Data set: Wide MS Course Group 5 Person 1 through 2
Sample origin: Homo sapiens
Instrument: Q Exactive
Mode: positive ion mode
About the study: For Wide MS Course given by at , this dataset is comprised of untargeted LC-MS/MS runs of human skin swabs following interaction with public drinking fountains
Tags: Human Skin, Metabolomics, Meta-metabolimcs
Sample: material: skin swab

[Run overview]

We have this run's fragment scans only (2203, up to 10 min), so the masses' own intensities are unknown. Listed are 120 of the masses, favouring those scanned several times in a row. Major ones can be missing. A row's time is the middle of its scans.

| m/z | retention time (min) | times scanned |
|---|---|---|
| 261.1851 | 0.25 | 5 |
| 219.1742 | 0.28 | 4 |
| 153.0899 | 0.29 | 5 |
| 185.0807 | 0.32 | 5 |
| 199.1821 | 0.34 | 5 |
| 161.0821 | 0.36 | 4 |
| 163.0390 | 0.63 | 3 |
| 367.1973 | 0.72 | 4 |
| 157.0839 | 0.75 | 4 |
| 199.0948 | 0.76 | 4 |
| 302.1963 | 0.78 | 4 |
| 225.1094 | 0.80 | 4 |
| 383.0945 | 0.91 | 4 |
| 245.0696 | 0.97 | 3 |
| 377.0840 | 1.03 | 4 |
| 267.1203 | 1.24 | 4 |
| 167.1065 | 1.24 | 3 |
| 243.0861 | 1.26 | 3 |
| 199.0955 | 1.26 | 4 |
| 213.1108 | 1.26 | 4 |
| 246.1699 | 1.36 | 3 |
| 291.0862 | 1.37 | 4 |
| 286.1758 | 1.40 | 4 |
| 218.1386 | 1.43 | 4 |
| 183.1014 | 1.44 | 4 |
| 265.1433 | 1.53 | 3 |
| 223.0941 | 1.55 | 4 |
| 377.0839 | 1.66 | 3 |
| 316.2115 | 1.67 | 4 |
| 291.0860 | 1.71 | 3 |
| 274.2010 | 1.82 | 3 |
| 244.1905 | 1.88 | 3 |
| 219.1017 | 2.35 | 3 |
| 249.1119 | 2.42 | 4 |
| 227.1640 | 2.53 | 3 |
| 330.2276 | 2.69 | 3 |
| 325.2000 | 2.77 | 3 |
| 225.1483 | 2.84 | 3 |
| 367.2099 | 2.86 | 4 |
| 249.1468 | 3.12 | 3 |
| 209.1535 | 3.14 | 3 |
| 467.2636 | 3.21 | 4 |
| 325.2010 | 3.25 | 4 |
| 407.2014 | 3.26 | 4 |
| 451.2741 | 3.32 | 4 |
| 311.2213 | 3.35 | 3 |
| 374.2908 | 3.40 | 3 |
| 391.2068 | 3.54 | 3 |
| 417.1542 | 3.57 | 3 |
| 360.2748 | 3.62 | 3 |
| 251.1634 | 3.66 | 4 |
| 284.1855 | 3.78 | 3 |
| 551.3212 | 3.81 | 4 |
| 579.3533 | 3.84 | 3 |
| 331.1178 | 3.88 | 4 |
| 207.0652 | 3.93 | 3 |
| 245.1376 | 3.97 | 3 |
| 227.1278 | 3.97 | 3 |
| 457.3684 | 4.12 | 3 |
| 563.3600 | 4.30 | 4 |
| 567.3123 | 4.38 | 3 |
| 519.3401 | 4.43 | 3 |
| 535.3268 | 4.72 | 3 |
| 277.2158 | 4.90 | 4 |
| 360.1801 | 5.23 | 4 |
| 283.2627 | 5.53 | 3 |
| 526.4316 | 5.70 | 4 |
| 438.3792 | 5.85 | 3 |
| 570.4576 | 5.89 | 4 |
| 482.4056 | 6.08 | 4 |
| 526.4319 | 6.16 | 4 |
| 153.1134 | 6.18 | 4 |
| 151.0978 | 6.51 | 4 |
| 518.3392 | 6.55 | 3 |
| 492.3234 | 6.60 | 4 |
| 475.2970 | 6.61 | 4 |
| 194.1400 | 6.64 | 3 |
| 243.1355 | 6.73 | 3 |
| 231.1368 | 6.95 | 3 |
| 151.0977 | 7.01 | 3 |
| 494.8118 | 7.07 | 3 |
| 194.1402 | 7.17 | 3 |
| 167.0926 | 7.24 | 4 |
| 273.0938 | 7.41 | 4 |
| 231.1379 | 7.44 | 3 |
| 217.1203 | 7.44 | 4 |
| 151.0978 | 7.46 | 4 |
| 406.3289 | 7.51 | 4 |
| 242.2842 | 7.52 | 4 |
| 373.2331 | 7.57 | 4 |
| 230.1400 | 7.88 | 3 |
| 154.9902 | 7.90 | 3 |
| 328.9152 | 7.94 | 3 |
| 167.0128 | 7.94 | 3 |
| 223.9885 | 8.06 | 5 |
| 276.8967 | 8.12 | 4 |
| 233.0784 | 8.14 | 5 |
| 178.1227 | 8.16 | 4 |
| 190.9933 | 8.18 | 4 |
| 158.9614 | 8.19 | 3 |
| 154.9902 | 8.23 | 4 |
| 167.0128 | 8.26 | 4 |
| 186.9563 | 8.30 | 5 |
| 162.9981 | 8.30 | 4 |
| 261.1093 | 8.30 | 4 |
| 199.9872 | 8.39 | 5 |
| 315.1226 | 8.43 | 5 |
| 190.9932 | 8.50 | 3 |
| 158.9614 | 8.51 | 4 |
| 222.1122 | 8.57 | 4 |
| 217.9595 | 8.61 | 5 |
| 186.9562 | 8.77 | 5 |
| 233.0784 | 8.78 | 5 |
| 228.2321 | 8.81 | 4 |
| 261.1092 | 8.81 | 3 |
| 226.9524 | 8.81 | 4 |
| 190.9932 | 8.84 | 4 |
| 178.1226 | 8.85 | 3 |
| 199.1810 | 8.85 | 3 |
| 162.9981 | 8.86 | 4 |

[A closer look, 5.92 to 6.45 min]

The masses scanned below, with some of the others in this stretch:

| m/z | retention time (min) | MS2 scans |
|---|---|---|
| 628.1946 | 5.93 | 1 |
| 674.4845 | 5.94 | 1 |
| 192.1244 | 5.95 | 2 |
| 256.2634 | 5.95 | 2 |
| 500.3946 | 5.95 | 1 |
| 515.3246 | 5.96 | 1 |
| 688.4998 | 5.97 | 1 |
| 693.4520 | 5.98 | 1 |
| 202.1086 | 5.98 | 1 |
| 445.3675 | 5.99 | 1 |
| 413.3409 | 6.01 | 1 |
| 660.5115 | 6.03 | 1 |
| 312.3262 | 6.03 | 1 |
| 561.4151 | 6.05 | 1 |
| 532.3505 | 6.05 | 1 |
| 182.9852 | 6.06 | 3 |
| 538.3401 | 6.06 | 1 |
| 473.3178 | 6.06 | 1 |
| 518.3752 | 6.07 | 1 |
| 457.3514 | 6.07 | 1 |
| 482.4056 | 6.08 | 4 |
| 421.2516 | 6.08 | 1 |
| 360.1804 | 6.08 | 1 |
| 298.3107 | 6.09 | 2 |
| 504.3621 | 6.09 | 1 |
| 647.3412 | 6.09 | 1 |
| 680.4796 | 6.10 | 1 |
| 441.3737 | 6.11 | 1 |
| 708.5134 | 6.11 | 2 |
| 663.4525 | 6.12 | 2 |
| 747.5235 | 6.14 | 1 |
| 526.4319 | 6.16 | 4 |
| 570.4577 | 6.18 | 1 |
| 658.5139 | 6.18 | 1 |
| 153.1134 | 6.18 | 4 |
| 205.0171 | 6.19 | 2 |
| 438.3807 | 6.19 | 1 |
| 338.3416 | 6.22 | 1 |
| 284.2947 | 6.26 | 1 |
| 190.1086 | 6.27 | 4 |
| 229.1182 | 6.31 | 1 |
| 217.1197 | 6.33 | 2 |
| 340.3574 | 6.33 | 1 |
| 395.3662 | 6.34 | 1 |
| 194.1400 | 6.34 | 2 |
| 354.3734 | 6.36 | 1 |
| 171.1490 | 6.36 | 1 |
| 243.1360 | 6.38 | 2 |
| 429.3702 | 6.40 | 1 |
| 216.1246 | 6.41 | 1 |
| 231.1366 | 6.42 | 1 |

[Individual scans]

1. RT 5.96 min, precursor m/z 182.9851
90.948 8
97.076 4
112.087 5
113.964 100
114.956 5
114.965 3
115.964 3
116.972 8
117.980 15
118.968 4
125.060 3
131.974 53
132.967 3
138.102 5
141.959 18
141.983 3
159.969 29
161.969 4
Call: Reads as inorganic or metal-containing ion.

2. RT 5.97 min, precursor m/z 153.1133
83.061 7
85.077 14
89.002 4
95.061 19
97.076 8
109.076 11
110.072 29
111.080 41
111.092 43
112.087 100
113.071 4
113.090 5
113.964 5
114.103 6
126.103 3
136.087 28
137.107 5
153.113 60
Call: Composition C7H13N4+; not identified further.
Peaks: 83.061 = C4H7N2+; 85.077 = C4H9N2+; 95.061 = C5H7N2+; 97.076 = C5H9N2+; 109.076 = C6H9N2+; 110.072 = C5H8N3+; 111.092 = C6H11N2+; 112.087 = C5H10N3+; 114.103 = C5H12N3+; 136.087 = C7H10N3+; 153.113 = precursor

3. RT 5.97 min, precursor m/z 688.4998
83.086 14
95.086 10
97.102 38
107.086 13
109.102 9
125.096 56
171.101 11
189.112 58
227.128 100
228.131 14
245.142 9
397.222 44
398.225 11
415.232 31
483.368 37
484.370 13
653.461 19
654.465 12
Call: Tentative composition C37H70NO10+.
Peaks: 83.086 = C6H11+; 95.086 = C7H11+; 97.102 = C7H13+; 107.086 = C8H11+; 109.102 = C8H13+; 171.101 = C9H15O3+; 189.112 = C9H17O4+; 227.128 = C12H19O4+; 415.232 = C21H35O8+; 483.368 = C28H51O6+; 653.461 = C37H65O9+

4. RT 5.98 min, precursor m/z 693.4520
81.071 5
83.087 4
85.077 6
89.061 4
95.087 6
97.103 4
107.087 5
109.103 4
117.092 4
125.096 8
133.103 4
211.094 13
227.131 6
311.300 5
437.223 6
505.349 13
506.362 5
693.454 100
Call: Composition C37H66NaO10+; not identified further. This ion alone may not settle the call.

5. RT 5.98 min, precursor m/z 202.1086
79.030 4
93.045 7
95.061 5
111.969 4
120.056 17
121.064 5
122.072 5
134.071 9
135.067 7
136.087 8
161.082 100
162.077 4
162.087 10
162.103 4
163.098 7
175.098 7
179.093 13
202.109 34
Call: Composition C10H12N5+; not identified further.
Peaks: 93.045 = C5H5N2+; 95.061 = C5H7N2+; 120.056 = C6H6N3+; 122.072 = C6H8N3+; 134.071 = C7H8N3+; 136.087 = C7H10N3+; 161.082 = C8H9N4+; 163.098 = C8H11N4+; 175.098 = C9H11N4+; 202.109 = precursor

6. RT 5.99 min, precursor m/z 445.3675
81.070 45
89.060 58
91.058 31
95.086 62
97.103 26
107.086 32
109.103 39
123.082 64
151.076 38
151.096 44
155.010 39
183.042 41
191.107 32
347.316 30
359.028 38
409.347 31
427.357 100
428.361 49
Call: Precursor loses H2O to 427.357, 2 H2O to 409.347. Small ions: 151.076 C9H11O2+, 107.086 C8H11+, 95.086 C7H11+, 89.060 C4H9O2+, 81.070 C6H9+.

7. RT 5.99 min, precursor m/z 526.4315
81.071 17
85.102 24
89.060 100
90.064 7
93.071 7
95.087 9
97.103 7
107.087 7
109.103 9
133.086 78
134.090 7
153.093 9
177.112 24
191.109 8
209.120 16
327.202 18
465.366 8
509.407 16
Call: Likely formula C27H56O8 ([M+NH4]+, ion C27H60NO8+). Likely class: Organooxygen compounds.
Candidates for C27H56O8 [M+NH4]+, with the chance of each: CCCCCCCCCCCCCOCCOCCOCCOCCOCCOCCOCCO 0.19; CCCCCCCCCCCC(C)OCCOCCOCCOCCOCCOCCOCCO (in silico) 0.10; other 0.71
Peaks: 81.071 = C6H9+; 85.102 = C6H13+; 327.202 = C14H31O8+; 509.407 = C27H57O8+

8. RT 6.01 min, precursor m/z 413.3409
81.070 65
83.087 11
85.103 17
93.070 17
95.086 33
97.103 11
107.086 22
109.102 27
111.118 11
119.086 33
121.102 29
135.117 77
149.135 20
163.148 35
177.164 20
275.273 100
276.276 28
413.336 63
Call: Candidate ion formulas, none certain: C28H45O2+, score 0.79. Under C28H45O2+: assigned ions: 275.273 C20H35+, 177.164 C13H21+, 163.148 C12H19+, 135.117 C10H15+, 119.086 C9H11+, 109.102 C8H13+, 107.086 C8H11+, 95.086 C7H11+, 93.070 C7H9+, 81.070 C6H9+.

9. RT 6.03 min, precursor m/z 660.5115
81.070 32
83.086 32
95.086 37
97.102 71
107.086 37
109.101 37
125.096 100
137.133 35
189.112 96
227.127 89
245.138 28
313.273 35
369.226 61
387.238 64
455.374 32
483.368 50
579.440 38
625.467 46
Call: Small ions: 137.133 C10H17+, 109.101 C8H13+, 107.086 C8H11+, 97.102 C7H13+, 95.086 C7H11+, 83.086 C6H11+, 81.070 C6H9+.

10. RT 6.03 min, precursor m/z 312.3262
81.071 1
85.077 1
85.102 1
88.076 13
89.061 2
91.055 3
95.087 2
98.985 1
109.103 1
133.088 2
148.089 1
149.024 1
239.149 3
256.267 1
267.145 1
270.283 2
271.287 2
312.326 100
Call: Likely formula C20H41NO ([M+H]+, ion C20H42NO+).
Candidates for C20H41NO [M+H]+, with the chance of each: N-octadecylacetamide, CCCCCCCCCCCCCCCCCCNC(C)=O 0.05; 4-hexadecylmorpholine, CCCCCCCCCCCCCCCCN1CCOCC1 0.05; N-hexadecylbutanamide, CCCCCCCCCCCCCCCCNC(=O)CCC 0.04; other 0.86
Peaks: 88.076 = C4H10NO+; 312.326 = precursor

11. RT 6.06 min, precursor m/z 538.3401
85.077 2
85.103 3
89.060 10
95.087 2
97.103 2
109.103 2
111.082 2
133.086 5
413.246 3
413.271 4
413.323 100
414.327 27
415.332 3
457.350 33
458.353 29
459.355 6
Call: Small ions: 89.060 C4H9O2+.

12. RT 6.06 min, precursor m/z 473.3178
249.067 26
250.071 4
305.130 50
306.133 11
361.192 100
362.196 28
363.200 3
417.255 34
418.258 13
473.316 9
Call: Likely formula C29H45O3P ([M+H]+, ion C29H46O3P+). Likely class: Benzene and substituted derivatives.
Candidates for C29H45O3P [M+H]+, with the chance of each: CC(C)(C)c1ccc(OP(C)(=O)Oc2ccc(C(C)(C)C)cc2C(C)(C)C)c(C(C)(C)C)c1 0.25; bis(2,4-ditert-butylphenyl) methyl phosphite, COP(Oc1ccc(C(C)(C)C)cc1C(C)(C)C)Oc1ccc(C(C)(C)C)cc1C(C)(C)C 0.14; Cc1cc(C(C)(C)C)c(OP(O)Oc2ccc(C(C)(C)C)cc2C(C)(C)C)c(C(C)(C)C)c1 0.11; other 0.50
Peaks: 249.067 = C13H14O3P+; 305.130 = C17H22O3P+; 361.192 = C21H30O3P+; 417.255 = C25H38O3P+; 473.316 = precursor

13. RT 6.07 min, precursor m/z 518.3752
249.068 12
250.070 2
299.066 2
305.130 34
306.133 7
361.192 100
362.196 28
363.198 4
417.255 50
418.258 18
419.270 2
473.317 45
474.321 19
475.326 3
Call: Candidate ion formulas, none certain: C31H53NO3P+, score 0.14. Precursor loses C2H7N to 473.317.

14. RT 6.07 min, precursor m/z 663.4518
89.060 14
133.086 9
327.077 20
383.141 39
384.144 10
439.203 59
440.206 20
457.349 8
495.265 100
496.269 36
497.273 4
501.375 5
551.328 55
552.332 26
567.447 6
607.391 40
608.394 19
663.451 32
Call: Putatively Tris(2,4-di-tert-butylphenyl)phosphate (C42H63O4P, [M+H]+): CC(C)(C)c1ccc(OP(=O)(Oc2ccc(C(C)(C)C)cc2C(C)(C)C)Oc2ccc(C(C)(C)C)cc2C(C)(C)C)c(C(C)(C)C)c1. Belongs to Organic phosphoric acids and derivatives.
Peaks: 327.077 = C18H16O4P+; 383.141 = C22H24O4P+; 439.203 = C26H32O4P+; 495.265 = C30H40O4P+; 551.328 = C34H48O4P+; 607.391 = C38H56O4P+; 663.451 = precursor

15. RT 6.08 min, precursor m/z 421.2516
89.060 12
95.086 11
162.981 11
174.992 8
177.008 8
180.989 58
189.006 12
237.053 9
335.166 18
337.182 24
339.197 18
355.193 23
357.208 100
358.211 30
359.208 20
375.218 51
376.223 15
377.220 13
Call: Small ions: 95.086 C7H11+, 89.060 C4H9O2+.

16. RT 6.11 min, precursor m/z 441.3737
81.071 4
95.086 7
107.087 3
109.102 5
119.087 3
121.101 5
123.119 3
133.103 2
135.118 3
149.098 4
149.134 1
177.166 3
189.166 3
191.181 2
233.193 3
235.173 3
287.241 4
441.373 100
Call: Small ions: 109.102 C8H13+, 95.086 C7H11+.

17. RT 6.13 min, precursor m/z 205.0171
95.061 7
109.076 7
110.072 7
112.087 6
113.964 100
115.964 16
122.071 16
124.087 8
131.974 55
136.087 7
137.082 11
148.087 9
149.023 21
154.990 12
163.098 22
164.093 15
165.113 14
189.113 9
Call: Likely iron adduct ion: FeC7H9N4+. A better scan would help confirm this.

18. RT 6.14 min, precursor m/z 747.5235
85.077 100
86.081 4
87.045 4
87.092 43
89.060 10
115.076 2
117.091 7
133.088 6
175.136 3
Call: Tentative composition C38H76NaO12+. This ion alone may not settle the call. Some main peaks are unassigned, so the spectrum may be mixed.

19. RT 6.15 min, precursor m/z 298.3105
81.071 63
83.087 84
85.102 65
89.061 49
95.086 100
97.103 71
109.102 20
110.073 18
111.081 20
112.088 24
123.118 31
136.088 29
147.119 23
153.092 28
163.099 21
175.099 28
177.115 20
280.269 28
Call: Small ions: 95.086 C7H11+.

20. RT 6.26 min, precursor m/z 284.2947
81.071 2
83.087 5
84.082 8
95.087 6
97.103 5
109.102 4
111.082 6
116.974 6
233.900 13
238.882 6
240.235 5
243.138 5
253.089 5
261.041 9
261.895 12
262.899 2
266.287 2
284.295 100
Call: Composition C18H38NO+; not identified further. A better scan would help confirm this.

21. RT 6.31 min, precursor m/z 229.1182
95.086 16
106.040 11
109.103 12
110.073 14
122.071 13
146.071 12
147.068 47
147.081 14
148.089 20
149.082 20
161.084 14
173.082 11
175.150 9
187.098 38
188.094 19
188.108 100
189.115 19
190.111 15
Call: Small ions: 149.082 C7H9N4+, 146.071 C8H8N3+, 122.071 C6H8N3+, 95.086 C7H11+.

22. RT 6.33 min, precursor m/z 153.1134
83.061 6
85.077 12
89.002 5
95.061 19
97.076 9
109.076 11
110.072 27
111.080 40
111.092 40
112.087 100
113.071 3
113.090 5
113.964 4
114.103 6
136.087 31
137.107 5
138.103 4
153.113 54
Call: Composition C7H13N4+; not identified further.
Peaks: 83.061 = C4H7N2+; 85.077 = C4H9N2+; 95.061 = C5H7N2+; 97.076 = C5H9N2+; 109.076 = C6H9N2+; 110.072 = C5H8N3+; 111.092 = C6H11N2+; 112.087 = C5H10N3+; 114.103 = C5H12N3+; 136.087 = C7H10N3+; 153.113 = precursor

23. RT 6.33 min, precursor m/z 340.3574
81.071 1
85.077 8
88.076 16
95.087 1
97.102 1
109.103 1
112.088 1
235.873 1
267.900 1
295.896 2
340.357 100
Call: Tentative composition C22H46NO+. This spectrum alone may not be enough to confirm it.
Peaks: 88.076 = C4H10NO+; 97.102 = C7H13+; 340.357 = precursor

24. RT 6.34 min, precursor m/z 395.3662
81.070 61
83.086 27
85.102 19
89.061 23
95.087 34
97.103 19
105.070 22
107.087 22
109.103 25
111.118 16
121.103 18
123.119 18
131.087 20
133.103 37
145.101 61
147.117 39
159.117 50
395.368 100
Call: Small ions: 159.117 C12H15+, 147.117 C11H15+, 145.101 C11H13+, 105.070 C8H9+, 83.086 C6H11+, 81.070 C6H9+.

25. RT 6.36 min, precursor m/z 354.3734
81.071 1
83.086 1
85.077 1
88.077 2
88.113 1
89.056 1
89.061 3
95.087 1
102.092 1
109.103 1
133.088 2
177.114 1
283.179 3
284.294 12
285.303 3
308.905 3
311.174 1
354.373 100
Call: Likely formula C23H47NO ([M+H]+, ion C23H48NO+). Likely class: Fatty Acyls.
Candidates for C23H47NO [M+H]+, with the chance of each: N-(3-methylbutyl)octadecanamide, CCCCCCCCCCCCCCCCCC(=O)NCCC(C)C 0.07; amylamine-C18:0, CCCCCCCCCCCCCCCCCC(=O)NCCCCC 0.05; CCCCCCCCCCCCCCCCCC(=O)NCC(C)CC (in silico) 0.04; other 0.84
Peaks: 83.086 = C6H11+; 88.077 = C4H10NO+; 284.294 = C18H38NO+; 354.373 = precursor

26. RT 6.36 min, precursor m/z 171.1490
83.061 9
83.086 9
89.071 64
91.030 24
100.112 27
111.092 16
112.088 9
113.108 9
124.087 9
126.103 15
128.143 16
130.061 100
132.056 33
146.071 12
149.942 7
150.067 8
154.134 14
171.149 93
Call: Tentative composition C9H19N2O+.

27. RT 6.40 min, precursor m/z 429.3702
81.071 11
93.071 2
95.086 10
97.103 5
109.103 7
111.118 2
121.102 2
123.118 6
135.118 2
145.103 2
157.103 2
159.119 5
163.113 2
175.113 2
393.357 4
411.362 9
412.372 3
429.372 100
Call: Composition C29H49O2+; not identified further. A better scan would help confirm this.

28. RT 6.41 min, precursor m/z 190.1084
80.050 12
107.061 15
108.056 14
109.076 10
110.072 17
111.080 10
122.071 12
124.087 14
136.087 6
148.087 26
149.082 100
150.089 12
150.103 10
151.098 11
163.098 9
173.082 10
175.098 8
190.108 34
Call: Composition C9H12N5+; not identified further.
Peaks: 80.050 = C5H6N+; 107.061 = C6H7N2+; 108.056 = C5H6N3+; 109.076 = C6H9N2+; 110.072 = C5H8N3+; 122.071 = C6H8N3+; 124.087 = C6H10N3+; 136.087 = C7H10N3+; 148.087 = C8H10N3+; 149.082 = C7H9N4+; 150.103 = C8H12N3+; 151.098 = C7H11N4+; 163.098 = C8H11N4+; 173.082 = C9H9N4+; 190.108 = precursor

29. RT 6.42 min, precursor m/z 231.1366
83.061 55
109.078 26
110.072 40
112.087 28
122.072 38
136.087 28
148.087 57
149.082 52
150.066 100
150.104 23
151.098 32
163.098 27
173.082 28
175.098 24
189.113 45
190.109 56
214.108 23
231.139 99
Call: Small ions: 163.098 C8H11N4+, 151.098 C7H11N4+, 149.082 C7H9N4+, 148.087 C8H10N3+, 136.087 C7H10N3+, 112.087 C5H10N3+, 83.061 C4H7N2+.

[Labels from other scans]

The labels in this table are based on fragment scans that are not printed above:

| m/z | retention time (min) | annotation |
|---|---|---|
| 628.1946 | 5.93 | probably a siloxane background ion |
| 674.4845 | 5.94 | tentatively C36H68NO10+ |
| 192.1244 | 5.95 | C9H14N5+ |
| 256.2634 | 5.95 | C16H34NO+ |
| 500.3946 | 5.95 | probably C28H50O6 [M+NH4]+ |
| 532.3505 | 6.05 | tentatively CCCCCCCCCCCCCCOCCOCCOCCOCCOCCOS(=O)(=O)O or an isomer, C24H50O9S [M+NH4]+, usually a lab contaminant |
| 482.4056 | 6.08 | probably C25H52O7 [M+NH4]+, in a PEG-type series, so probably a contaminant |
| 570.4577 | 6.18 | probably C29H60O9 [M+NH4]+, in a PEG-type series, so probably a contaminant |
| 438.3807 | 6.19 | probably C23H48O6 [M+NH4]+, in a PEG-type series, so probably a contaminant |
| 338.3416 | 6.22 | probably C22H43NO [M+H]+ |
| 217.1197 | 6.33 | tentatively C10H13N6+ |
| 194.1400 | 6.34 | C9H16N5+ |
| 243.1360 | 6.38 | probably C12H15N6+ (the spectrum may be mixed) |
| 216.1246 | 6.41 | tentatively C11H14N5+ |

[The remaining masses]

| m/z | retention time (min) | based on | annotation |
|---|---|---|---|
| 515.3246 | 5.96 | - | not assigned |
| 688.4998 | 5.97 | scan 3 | tentatively C37H70NO10+ |
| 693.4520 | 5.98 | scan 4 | probably C37H66NaO10+ |
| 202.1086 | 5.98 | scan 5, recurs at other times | C10H12N5+ (perhaps background, or a peak's tail) |
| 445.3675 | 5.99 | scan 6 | not assigned |
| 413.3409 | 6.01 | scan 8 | not assigned |
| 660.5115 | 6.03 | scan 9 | not assigned |
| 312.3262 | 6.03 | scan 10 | probably C20H41NO [M+H]+ |
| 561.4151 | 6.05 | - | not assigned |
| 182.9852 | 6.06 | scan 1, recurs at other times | probably an inorganic or metal-containing ion (perhaps background, or a peak's tail) |
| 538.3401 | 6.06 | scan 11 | not assigned |
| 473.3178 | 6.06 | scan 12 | probably C29H45O3P [M+H]+ |
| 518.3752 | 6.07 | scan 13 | not assigned |
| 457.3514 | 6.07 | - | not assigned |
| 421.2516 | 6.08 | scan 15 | not assigned |
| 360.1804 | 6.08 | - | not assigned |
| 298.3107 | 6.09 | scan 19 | not assigned |
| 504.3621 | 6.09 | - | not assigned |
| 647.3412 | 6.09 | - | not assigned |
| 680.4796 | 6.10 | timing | probably [M+NH4]+ of the molecule that gives 663.4525 (putatively Tris(2,4-di-tert-butylphenyl)phosphate), usually a lab contaminant |
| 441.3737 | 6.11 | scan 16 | not assigned |
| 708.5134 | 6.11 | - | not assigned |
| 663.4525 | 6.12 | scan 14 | putatively Tris(2,4-di-tert-butylphenyl)phosphate, C42H63O4P [M+H]+, usually a lab contaminant |
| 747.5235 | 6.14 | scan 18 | tentatively C38H76NaO12+ (the spectrum may be mixed) |
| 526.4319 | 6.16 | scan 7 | probably C27H56O8 [M+NH4]+, in a PEG-type series, so probably a contaminant |
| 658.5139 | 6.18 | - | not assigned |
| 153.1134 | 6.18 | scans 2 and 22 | C7H13N4+ |
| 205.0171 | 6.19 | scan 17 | probably an iron adduct ion |
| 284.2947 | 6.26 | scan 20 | probably C18H38NO+ |
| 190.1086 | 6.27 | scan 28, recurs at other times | C9H12N5+ (perhaps background, or a peak's tail) |
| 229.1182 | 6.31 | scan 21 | not assigned |
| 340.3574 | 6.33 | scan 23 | tentatively C22H46NO+ |
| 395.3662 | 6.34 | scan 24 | not assigned |
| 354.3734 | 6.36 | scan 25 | probably C23H47NO [M+H]+ |
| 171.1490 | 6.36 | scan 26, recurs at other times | tentatively C9H19N2O+ (perhaps background, or a peak's tail) |
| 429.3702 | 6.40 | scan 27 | probably C29H49O2+ |
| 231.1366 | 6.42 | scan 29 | not assigned |

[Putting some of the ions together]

- At 6.12 min, 2 masses probably come from one molecule, putatively Tris(2,4-di-tert-butylphenyl)phosphate (C42H63O4P), usually a lab contaminant: 663.4525 [M+H]+ and 680.4796 [M+NH4]+.